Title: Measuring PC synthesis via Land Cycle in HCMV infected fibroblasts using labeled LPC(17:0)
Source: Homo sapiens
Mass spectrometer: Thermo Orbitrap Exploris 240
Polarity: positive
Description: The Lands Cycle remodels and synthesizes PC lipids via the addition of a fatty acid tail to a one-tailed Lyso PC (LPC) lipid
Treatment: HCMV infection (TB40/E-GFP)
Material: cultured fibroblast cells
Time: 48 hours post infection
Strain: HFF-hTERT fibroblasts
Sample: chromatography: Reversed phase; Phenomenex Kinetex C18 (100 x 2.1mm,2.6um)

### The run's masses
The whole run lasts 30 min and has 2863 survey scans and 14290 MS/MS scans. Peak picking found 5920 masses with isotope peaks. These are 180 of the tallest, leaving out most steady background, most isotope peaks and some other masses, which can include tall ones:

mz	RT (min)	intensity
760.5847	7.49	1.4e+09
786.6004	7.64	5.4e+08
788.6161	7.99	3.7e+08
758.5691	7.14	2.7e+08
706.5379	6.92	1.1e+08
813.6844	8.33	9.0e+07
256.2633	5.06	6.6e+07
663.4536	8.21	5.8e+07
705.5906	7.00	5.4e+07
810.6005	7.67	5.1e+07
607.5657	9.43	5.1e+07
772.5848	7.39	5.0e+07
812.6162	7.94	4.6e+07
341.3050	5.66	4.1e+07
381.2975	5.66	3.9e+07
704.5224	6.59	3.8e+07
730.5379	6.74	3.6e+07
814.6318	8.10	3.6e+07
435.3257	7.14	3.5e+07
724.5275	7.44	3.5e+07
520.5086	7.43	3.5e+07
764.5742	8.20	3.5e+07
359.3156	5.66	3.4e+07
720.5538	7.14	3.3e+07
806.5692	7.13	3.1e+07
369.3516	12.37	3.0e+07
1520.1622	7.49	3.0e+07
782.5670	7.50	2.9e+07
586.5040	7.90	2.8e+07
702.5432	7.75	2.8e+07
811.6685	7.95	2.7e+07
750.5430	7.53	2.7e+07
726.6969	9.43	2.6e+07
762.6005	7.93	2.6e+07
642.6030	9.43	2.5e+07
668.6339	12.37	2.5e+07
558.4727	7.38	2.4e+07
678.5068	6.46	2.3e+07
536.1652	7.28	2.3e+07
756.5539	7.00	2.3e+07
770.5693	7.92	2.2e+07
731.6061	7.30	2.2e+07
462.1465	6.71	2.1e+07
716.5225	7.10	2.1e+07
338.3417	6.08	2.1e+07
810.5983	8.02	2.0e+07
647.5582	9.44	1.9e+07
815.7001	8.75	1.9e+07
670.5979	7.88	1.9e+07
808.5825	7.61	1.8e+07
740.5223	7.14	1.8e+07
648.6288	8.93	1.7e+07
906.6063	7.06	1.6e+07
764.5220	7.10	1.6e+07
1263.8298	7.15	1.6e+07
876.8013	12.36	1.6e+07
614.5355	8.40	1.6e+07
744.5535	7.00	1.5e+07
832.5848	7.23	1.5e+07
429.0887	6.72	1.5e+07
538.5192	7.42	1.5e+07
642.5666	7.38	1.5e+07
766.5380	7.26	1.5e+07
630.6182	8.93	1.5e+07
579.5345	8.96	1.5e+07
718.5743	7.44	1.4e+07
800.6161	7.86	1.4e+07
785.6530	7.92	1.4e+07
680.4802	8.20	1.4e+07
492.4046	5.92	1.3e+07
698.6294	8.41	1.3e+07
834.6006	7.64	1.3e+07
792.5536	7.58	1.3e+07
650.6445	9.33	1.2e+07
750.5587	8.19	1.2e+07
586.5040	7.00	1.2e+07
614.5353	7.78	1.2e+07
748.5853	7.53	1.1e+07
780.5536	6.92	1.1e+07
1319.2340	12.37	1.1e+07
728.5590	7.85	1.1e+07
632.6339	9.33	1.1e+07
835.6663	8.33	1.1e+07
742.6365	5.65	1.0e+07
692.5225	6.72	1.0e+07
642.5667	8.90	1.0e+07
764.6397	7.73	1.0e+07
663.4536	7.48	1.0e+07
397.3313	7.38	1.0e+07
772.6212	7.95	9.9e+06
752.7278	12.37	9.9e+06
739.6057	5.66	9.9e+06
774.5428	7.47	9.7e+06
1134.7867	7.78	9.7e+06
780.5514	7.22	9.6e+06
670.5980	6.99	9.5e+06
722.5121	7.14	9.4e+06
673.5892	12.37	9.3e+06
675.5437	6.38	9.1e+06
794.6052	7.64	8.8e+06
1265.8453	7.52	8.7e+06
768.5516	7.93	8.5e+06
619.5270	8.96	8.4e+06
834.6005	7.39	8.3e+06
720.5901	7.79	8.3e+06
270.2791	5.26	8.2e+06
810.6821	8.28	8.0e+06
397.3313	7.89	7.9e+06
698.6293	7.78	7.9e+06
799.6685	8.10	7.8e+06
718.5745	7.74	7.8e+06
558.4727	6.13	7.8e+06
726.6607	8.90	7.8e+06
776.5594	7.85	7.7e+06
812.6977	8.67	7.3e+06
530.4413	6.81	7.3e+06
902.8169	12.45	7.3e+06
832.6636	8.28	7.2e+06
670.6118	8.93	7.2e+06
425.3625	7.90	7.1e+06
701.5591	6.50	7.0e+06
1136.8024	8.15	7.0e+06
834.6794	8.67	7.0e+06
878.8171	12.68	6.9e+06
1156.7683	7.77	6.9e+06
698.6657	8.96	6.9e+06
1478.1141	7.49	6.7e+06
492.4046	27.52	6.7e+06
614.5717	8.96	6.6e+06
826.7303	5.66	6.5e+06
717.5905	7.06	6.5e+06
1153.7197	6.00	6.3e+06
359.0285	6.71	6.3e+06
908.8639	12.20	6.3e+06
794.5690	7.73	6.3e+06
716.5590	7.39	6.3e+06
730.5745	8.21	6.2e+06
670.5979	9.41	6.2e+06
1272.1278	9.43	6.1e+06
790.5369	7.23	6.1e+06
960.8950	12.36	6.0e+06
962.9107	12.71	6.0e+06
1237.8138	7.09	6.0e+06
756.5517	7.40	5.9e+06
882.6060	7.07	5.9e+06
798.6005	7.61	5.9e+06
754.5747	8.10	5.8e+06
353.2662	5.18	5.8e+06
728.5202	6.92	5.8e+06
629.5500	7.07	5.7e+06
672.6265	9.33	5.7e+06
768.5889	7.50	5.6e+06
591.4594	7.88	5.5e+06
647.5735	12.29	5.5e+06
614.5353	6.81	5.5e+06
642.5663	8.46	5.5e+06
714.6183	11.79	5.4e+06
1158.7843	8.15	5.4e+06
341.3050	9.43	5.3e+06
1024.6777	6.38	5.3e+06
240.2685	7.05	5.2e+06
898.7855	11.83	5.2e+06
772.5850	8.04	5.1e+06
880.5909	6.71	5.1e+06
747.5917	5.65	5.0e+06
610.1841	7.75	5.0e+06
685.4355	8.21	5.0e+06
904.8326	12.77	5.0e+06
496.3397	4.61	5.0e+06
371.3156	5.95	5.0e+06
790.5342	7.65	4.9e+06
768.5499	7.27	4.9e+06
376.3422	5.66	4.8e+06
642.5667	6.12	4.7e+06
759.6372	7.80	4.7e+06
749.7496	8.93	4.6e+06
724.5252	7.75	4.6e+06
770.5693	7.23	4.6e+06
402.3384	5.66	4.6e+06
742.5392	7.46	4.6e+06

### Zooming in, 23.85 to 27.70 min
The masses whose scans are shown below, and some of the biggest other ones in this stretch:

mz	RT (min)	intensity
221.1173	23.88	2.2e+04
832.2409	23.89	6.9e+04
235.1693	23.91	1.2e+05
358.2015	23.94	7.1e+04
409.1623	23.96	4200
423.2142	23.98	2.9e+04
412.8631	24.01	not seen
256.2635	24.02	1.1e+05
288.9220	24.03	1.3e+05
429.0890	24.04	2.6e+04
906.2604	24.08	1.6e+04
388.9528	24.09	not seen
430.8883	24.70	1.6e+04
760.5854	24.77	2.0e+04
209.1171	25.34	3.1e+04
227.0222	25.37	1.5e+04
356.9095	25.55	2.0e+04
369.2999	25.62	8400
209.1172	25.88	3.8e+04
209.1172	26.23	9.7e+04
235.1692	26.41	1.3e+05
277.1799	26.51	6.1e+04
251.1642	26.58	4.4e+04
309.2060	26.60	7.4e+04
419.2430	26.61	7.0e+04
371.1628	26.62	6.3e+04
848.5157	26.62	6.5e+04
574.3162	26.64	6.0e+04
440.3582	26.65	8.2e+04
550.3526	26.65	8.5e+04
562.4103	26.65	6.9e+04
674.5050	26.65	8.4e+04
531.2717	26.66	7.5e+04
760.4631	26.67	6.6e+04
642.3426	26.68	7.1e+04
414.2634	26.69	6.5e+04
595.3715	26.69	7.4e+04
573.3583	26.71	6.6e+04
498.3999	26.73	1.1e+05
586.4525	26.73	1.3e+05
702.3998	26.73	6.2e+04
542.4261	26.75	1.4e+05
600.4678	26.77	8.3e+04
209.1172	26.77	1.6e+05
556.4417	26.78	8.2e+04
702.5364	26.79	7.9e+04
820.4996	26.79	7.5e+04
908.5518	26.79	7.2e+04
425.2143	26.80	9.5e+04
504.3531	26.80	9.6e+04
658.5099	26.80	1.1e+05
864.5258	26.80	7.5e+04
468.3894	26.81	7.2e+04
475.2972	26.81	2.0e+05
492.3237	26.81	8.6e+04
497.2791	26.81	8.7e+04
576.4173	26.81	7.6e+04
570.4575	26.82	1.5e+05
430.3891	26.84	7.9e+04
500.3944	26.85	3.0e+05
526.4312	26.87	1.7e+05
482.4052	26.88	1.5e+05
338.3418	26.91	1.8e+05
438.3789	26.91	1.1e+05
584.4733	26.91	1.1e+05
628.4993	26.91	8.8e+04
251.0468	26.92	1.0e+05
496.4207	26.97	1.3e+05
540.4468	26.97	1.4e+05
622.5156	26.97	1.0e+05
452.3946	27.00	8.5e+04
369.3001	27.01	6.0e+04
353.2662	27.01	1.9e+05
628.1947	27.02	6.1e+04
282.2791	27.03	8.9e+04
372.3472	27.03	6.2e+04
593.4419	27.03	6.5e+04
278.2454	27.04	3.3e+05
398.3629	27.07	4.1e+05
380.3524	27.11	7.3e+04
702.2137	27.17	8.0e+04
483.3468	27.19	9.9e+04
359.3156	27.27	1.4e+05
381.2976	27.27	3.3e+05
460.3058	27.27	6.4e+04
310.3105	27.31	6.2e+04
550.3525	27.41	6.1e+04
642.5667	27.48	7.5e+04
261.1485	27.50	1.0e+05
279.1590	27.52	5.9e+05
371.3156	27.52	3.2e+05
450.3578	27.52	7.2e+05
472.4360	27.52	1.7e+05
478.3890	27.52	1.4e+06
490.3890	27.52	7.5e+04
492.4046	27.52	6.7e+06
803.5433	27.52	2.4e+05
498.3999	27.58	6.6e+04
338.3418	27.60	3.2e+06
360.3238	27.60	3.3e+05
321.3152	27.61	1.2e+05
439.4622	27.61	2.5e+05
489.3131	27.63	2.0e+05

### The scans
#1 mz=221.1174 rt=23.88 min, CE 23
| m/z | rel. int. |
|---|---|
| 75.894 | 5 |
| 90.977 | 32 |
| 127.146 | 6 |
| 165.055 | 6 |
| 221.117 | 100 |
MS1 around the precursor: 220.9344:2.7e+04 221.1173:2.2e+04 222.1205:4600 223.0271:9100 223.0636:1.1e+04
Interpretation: Tentative composition C13H17O3+. May be an in-source fragment. The spectrum may be mixed.

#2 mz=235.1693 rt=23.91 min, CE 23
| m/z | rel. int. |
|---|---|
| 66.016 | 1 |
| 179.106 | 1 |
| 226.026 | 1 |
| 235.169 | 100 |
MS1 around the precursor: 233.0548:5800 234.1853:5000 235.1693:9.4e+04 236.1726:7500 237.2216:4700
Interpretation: Tentative composition C15H23O2+.

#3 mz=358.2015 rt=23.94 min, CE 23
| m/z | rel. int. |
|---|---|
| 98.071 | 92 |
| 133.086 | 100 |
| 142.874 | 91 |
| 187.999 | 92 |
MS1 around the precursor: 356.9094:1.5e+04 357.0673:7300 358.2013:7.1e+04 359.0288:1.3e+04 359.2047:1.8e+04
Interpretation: Tentative composition C21H28NO4+.

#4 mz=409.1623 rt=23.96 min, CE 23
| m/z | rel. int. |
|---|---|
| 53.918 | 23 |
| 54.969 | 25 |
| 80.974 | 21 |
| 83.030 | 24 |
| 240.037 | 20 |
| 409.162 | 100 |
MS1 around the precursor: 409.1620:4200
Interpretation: Tentative composition C22H26NaO6+. This ion alone may not settle the call. Some main peaks are unassigned, so the spectrum may be mixed.

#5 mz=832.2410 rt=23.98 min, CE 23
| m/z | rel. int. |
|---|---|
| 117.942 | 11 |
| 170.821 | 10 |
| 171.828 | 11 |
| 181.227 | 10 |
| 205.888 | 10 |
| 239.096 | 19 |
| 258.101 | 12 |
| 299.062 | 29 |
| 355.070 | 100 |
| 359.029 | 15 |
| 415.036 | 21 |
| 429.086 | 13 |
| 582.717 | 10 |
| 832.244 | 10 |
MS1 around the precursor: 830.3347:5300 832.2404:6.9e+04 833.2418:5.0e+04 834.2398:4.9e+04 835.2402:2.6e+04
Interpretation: Reads as siloxane background ion. This scan alone may not settle the call.

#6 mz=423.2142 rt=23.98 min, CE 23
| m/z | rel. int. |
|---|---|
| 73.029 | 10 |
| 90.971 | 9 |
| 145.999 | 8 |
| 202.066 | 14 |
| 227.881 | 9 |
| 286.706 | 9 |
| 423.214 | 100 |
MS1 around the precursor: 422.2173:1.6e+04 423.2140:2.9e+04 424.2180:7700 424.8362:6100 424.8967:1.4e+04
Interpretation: Tentative composition C24H32NaO5+. This ion alone may not settle the call.

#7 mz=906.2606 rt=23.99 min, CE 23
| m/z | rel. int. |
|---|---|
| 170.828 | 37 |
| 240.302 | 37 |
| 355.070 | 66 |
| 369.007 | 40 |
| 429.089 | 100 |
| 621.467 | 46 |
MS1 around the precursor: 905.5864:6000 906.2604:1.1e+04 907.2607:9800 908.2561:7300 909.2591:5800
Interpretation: Reads as siloxane background ion. This scan alone may not settle the call.

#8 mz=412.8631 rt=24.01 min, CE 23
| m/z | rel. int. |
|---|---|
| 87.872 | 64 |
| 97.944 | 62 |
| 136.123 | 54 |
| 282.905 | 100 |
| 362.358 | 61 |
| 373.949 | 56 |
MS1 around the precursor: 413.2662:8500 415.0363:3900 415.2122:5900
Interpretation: Reads as inorganic or metal-containing ion.

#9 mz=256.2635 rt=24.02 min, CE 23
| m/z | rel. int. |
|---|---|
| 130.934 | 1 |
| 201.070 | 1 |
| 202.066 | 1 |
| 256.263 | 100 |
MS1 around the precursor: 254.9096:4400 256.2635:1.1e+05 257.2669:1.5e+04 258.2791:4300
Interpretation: Tentative composition C16H34NO+.

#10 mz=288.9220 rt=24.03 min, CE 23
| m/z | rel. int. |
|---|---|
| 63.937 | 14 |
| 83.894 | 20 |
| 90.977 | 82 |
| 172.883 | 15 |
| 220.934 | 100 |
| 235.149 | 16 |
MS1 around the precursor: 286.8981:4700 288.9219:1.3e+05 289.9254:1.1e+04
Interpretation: Reads as inorganic or metal-containing ion.

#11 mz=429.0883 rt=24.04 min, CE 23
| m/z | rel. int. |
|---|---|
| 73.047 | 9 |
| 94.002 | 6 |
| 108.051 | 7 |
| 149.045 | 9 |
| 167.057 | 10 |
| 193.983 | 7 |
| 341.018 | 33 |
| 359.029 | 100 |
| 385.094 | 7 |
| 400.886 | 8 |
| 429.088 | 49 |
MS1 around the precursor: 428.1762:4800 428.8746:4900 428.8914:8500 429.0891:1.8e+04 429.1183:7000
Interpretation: Reads as siloxane background ion. The spectrum may be mixed.

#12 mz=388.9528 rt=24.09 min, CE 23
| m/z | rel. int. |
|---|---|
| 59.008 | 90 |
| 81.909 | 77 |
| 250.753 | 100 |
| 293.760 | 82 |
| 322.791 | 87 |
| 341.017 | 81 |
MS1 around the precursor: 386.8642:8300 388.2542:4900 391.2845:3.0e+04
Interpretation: Reads as inorganic or metal-containing ion.

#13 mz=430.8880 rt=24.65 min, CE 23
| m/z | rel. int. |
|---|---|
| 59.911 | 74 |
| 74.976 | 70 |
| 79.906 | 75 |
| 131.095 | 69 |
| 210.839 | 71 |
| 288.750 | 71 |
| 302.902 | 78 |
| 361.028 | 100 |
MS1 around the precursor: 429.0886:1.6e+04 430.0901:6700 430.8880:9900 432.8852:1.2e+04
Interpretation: Reads as inorganic or metal-containing ion.

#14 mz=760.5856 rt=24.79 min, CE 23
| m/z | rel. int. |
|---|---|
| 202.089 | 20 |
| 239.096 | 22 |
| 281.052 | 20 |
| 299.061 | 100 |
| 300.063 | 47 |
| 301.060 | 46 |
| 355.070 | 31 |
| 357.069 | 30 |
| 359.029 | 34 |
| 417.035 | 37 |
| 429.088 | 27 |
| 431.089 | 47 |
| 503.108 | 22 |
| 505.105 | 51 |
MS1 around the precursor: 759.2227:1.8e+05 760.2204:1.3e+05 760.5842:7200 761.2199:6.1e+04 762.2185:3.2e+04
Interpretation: Formula: undetermined. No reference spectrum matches. The spectrum may be mixed.

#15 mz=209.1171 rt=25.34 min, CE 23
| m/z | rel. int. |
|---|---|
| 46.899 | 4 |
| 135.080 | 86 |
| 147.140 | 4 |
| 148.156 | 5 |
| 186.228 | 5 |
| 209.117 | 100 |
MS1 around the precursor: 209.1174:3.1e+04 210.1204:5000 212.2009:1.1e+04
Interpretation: The ion is C12H17O3+.
Fragment ions:
135.080 = C9H11O+ (loss of C3H6O2)
209.117 = precursor

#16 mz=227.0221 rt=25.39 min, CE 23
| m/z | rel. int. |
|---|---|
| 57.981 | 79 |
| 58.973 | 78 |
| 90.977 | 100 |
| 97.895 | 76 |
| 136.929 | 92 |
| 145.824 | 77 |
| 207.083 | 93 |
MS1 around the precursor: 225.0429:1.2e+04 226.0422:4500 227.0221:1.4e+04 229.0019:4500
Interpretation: Reads as inorganic or metal-containing ion.

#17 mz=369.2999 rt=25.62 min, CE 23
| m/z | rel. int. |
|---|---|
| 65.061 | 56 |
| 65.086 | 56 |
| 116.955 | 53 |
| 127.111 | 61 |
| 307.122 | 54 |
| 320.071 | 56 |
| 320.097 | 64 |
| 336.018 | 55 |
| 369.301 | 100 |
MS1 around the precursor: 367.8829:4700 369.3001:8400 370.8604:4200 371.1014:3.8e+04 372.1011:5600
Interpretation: Tentative composition C22H41O4+. Some main peaks are unassigned, so the spectrum may be mixed.

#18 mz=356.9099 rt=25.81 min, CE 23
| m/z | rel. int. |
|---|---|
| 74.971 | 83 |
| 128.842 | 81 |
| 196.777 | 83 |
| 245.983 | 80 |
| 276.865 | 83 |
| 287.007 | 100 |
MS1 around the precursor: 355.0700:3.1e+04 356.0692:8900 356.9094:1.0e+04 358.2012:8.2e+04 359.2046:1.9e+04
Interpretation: Reads as inorganic or metal-containing ion.

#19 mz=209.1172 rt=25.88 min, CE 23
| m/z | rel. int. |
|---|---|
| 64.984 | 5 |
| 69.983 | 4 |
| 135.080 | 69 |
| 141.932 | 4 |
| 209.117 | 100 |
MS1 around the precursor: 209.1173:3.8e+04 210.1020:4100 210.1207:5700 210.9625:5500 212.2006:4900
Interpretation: The ion is C12H17O3+.
Fragment ions:
135.080 = C9H11O+ (loss of C3H6O2)
209.117 = precursor

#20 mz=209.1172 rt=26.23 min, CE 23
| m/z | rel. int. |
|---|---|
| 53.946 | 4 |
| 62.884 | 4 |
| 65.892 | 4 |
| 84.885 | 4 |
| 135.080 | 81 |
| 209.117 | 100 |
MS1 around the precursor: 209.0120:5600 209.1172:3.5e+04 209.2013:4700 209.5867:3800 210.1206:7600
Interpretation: The ion is C12H17O3+.
Fragment ions:
135.080 = C9H11O+ (loss of C3H6O2)
209.117 = precursor

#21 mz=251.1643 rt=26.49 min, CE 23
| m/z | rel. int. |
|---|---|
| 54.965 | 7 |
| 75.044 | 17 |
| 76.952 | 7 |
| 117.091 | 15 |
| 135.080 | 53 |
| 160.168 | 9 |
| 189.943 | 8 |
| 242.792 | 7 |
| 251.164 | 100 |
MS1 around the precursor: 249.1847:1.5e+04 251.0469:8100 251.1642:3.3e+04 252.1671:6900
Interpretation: The ion is C15H23O3+.
Fragment ions:
75.044 = C3H7O2+
117.091 = C6H13O2+
135.080 = C9H11O+
251.164 = precursor

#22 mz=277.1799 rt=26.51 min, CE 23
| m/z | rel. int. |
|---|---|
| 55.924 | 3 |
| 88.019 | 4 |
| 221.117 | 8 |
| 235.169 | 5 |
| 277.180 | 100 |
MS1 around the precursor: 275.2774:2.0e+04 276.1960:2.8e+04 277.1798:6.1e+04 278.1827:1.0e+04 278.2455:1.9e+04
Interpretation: The ion is C17H25O3+.
Fragment ions:
221.117 = C13H17O3+ (loss of C4H8)
235.169 = C15H23O2+ (loss of C2H2O)
277.180 = precursor

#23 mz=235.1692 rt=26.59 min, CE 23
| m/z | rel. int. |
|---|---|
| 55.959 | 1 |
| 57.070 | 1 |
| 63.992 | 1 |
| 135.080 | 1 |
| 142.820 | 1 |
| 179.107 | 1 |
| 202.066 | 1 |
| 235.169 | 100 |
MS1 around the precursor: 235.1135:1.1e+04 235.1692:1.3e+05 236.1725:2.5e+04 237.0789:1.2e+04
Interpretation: The ion is C15H23O2+.
Structure candidates for C15H22O2 [M+H]+, most likely first:
3,5-Di-tert-butylsalicylaldehyde, CC(C)(C)c1cc(C=O)c(O)c(C(C)(C)C)c1 0.20
3,5-Ditert-butyl-4-hydroxybenzaldehyde, CC(C)(C)c1cc(C=O)cc(C(C)(C)C)c1O 0.07
something else 0.73
Fragment ions:
57.070 = C4H9+
135.080 = C9H11O+
179.107 = C11H15O2+ (loss of C4H8)
235.169 = precursor

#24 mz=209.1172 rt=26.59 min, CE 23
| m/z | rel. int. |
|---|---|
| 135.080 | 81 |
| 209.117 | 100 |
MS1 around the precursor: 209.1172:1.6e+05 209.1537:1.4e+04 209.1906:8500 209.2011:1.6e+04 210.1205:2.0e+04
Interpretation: The ion is C12H17O3+.
Fragment ions:
135.080 = C9H11O+ (loss of C3H6O2)
209.117 = precursor

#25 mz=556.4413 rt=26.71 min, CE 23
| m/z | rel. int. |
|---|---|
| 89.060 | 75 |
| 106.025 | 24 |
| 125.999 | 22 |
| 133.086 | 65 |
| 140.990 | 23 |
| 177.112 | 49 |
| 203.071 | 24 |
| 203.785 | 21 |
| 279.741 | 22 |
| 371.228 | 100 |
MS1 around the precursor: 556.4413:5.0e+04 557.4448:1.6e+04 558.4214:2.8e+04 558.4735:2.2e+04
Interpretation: The ion is C28H62NO9+. Likely class: Organooxygen compounds.
Fragment ions:
89.060 = C4H9O2+
133.086 = C6H13O3+
177.112 = C8H17O4+
371.228 = C16H35O9+

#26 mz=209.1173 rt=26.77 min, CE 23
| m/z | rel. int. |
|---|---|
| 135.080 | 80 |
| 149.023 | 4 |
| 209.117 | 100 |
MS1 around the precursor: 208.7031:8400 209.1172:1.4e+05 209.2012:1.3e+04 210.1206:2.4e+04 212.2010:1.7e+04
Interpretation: The ion is C12H17O3+.
Fragment ions:
135.080 = C9H11O+ (loss of C3H6O2)
209.117 = precursor

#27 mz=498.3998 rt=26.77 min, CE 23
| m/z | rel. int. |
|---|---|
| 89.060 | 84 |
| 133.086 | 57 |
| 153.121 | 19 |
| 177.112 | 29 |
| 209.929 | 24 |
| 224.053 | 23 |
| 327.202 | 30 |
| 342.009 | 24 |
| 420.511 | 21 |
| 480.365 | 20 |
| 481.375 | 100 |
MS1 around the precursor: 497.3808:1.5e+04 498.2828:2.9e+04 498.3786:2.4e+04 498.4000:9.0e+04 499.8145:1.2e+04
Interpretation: C25H56NO8+; most likely C25H52O8 as [M+NH4]+. No structure assigned. Likely class: Organooxygen compounds.
Structure candidates for C25H52O8 [M+NH4]+, most likely first:
CCCCCCCCCCCOCCOCCOCCOCCOCCOCCOCCO 0.51
something else 0.49
Fragment ions:
89.060 = C4H9O2+
133.086 = C6H13O3+
177.112 = C8H17O4+
327.202 = C14H31O8+
481.375 = C25H53O8+ (loss of NH3)

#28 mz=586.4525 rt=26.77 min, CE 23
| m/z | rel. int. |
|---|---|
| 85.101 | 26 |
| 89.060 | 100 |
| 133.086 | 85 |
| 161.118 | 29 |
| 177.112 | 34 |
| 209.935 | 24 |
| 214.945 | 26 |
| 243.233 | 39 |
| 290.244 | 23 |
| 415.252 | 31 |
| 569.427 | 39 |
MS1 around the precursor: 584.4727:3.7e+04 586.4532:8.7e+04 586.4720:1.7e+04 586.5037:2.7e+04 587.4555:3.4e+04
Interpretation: C29H64NO10+; most likely C29H60O10 as [M+NH4]+. No structure assigned. Likely class: Organooxygen compounds.
Structure candidates for C29H60O10 [M+NH4]+, most likely first:
CCCCCCCCCCCOCCOCCOCCOCCOCCOCCOCCOCCOCCO 0.52
something else 0.48
Fragment ions:
85.101 = C6H13+
89.060 = C4H9O2+
133.086 = C6H13O3+
161.118 = C8H17O3+
177.112 = C8H17O4+
243.233 = C15H31O2+
569.427 = C29H61O10+ (loss of NH3)

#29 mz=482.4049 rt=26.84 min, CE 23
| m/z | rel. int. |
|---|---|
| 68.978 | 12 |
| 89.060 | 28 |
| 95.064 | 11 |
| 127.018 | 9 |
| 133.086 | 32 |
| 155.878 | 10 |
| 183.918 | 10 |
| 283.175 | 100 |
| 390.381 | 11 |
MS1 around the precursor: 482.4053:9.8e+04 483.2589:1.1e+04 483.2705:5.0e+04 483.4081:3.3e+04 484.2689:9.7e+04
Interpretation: C25H56NO7+; most likely C25H52O7 as [M+NH4]+. No structure assigned. Likely class: Organooxygen compounds.
Structure candidates for C25H52O7 [M+NH4]+, most likely first:
CCCCCCCCCCCCCOCCOCCOCCOCCOCCOCCO 0.25
CCCCCCCCCCCC(C)OCCOCCOCCOCCOCCOCCO (in silico) 0.05
something else 0.70
Fragment ions:
283.175 = C12H27O7+

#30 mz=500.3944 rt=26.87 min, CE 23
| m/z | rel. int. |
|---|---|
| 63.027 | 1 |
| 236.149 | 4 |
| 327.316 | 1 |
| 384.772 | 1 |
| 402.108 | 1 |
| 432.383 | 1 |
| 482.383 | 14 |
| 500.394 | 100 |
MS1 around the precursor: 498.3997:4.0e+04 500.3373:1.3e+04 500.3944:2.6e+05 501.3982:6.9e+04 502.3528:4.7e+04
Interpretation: Tentative composition C28H54NO6+.
Fragment ions:
236.149 = C10H22NO5+
482.383 = C28H52NO5+ (loss of H2O)
500.394 = precursor

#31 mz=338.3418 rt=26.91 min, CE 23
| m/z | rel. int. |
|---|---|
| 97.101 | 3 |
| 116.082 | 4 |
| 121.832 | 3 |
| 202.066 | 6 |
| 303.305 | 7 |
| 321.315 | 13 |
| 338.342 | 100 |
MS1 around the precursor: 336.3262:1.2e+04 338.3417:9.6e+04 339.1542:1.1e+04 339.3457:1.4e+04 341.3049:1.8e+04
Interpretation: The ion is C22H44NO+.
Fragment ions:
97.101 = C7H13+
303.305 = C22H39+ (loss of H2O + NH3)
321.315 = C22H41O+ (loss of NH3)
338.342 = precursor

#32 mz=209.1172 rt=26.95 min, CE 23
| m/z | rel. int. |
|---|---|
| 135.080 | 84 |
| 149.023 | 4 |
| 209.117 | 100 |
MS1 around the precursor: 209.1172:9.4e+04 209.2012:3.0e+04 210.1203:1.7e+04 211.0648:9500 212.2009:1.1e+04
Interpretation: The ion is C12H17O3+.
Fragment ions:
135.080 = C9H11O+ (loss of C3H6O2)
209.117 = precursor

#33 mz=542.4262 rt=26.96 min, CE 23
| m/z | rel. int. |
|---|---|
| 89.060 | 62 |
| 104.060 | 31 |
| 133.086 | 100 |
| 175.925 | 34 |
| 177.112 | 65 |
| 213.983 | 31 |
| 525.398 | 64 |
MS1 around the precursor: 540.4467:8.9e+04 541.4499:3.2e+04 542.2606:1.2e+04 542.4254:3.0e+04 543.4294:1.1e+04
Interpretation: C27H60NO9+; most likely C27H56O9 as [M+NH4]+. No structure assigned. Likely class: Organooxygen compounds.
Structure candidates for C27H56O9 [M+NH4]+, most likely first:
CCCCCCCCCCCOCCOCCOCCOCCOCCOCCOCCOCCO 0.27
something else 0.73
Fragment ions:
89.060 = C4H9O2+
133.086 = C6H13O3+
177.112 = C8H17O4+
525.398 = C27H57O9+ (loss of NH3)

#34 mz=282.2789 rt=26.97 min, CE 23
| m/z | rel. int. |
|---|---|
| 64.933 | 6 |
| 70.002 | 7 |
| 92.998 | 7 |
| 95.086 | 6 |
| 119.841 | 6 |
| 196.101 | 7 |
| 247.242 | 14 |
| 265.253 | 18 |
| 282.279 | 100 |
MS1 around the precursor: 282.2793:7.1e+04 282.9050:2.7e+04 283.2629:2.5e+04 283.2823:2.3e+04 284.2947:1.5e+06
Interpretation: The ion is C18H36NO+.
Fragment ions:
95.086 = C7H11+
247.242 = C18H31+ (loss of H2O + NH3)
265.253 = C18H33O+ (loss of NH3)
282.279 = precursor

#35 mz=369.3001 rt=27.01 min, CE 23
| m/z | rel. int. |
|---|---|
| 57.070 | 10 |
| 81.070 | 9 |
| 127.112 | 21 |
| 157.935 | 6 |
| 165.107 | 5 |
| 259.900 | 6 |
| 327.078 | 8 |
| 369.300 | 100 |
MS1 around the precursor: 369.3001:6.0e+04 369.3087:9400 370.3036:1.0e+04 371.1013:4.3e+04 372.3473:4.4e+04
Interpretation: The ion is C22H41O4+.
Fragment ions:
57.070 = C4H9+
81.070 = C6H9+
127.112 = C8H15O+
369.300 = precursor

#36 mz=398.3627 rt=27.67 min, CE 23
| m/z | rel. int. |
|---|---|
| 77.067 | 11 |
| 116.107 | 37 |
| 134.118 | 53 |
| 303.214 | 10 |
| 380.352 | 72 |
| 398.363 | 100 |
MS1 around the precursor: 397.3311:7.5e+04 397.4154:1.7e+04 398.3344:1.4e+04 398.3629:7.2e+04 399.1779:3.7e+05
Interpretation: The ion is C24H48NO3+.
Fragment ions:
116.107 = C6H14NO+
134.118 = C6H16NO2+
380.352 = C24H46NO2+ (loss of H2O)
398.363 = precursor

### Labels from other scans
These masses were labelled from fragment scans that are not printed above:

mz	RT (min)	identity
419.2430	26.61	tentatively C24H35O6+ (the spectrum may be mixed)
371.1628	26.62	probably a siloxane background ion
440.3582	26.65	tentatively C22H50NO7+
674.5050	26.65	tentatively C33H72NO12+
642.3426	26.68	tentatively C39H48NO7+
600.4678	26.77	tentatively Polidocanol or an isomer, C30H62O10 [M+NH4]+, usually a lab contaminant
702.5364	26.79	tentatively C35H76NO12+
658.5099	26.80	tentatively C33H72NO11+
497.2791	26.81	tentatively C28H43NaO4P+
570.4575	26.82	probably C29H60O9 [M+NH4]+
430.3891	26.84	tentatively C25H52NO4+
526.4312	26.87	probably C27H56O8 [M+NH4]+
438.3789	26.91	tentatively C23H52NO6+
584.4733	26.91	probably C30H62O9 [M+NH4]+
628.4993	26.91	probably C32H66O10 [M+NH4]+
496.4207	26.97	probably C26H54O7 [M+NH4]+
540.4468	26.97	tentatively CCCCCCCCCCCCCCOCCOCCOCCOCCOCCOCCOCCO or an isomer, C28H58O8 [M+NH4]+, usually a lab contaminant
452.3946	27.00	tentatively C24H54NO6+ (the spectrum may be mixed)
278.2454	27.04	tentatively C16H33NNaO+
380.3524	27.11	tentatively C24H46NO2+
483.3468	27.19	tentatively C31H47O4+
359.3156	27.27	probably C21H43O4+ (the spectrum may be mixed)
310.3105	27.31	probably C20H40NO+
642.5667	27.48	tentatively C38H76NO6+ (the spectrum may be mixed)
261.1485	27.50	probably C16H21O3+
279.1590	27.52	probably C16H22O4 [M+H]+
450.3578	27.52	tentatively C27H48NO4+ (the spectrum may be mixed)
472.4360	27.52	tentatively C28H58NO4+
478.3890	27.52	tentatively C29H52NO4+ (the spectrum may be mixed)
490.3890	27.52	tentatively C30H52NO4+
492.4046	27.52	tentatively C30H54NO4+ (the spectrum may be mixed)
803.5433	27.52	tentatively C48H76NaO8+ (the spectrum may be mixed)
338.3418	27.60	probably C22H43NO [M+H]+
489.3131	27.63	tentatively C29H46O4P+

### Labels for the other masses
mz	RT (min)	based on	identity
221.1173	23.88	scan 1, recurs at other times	tentatively C13H17O3+ (the spectrum may be mixed) (perhaps background, or a peak's tail)
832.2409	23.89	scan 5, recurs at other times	probably a siloxane background ion (perhaps background, or a peak's tail)
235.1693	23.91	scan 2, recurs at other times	tentatively C15H23O2+ (perhaps background, or a peak's tail)
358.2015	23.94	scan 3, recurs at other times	tentatively C21H28NO4+ (perhaps background, or a peak's tail)
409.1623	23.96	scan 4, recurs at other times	tentatively C22H26NaO6+ (the spectrum may be mixed) (perhaps background, or a peak's tail)
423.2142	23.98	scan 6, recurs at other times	tentatively C24H32NaO5+ (perhaps background, or a peak's tail)
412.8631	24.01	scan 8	probably an inorganic or metal-containing ion (not in the survey scan, so doubtful)
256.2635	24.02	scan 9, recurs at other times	tentatively C16H34NO+ (perhaps background, or a peak's tail)
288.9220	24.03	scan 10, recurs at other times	probably an inorganic or metal-containing ion (perhaps background, or a peak's tail)
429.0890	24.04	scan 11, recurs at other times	probably a siloxane background ion (perhaps background, or a peak's tail)
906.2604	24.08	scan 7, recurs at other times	probably a siloxane background ion (perhaps background, or a peak's tail)
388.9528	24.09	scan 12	probably an inorganic or metal-containing ion (not in the survey scan, so doubtful)
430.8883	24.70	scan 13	probably an inorganic or metal-containing ion
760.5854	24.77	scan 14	unknown
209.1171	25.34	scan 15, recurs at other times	C12H17O3+ (perhaps background, or a peak's tail)
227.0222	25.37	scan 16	probably an inorganic or metal-containing ion
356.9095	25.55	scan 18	probably an inorganic or metal-containing ion
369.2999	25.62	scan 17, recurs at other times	tentatively C22H41O4+ (the spectrum may be mixed) (perhaps background, or a peak's tail)
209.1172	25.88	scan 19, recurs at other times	C12H17O3+ (perhaps background, or a peak's tail)
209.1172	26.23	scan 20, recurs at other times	C12H17O3+ (perhaps background, or a peak's tail)
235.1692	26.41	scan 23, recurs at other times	C15H23O2+ (perhaps background, or a peak's tail)
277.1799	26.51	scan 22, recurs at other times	C17H25O3+ (perhaps background, or a peak's tail)
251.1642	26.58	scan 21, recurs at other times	C15H23O3+ (perhaps background, or a peak's tail)
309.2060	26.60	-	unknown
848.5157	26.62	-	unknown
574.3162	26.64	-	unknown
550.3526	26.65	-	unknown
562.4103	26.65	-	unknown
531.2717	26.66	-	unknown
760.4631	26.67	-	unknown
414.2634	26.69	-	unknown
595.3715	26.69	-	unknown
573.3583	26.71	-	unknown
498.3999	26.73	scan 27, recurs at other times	probably C25H52O8 [M+NH4]+ (perhaps background, or a peak's tail)
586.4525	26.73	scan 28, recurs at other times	probably C29H60O10 [M+NH4]+ (perhaps background, or a peak's tail)
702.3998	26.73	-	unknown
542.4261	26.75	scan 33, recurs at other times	probably C27H56O9 [M+NH4]+ (perhaps background, or a peak's tail)
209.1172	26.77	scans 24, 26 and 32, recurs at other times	C12H17O3+ (perhaps background, or a peak's tail)
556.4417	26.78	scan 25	C28H62NO9+
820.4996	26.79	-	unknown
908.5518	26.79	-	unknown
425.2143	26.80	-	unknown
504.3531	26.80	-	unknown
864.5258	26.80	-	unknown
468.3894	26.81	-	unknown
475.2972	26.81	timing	probably [M+H]+ of the molecule that gives 497.2791 (tentatively C28H43O4P)
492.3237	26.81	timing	probably [M+NH4]+ of the molecule that gives 497.2791 (tentatively C28H43O4P)
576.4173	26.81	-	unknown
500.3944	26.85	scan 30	tentatively C28H54NO6+
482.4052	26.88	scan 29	probably C25H52O7 [M+NH4]+
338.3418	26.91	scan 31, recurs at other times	C22H44NO+ (perhaps background, or a peak's tail)
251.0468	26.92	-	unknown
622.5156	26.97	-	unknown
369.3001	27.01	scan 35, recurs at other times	C22H41O4+ (perhaps background, or a peak's tail)
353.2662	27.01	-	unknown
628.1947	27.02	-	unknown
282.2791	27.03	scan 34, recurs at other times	C18H36NO+ (perhaps background, or a peak's tail)
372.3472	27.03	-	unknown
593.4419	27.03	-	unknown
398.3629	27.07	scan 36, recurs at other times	C24H48NO3+ (perhaps background, or a peak's tail)
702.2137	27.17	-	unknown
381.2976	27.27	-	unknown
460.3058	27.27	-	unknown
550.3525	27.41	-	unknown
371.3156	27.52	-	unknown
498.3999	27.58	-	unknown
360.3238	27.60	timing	probably [M+Na]+ of the molecule that gives 338.3418 (C22H43NO)
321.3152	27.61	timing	probably [M+H-NH3]+ of the molecule that gives 338.3418 (C22H43NO)
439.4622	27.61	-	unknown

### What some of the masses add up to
- At 26.81 min, 3 masses probably come from one molecule, C28H43O4P: 497.2791 [M+Na]+, 475.2972 [M+H]+ and 492.3237 [M+NH4]+.
- At 27.60 min, 3 masses probably come from one molecule, C22H43NO: 338.3418 [M+H]+, 360.3238 [M+Na]+ and 321.3152 [M+H-NH3]+.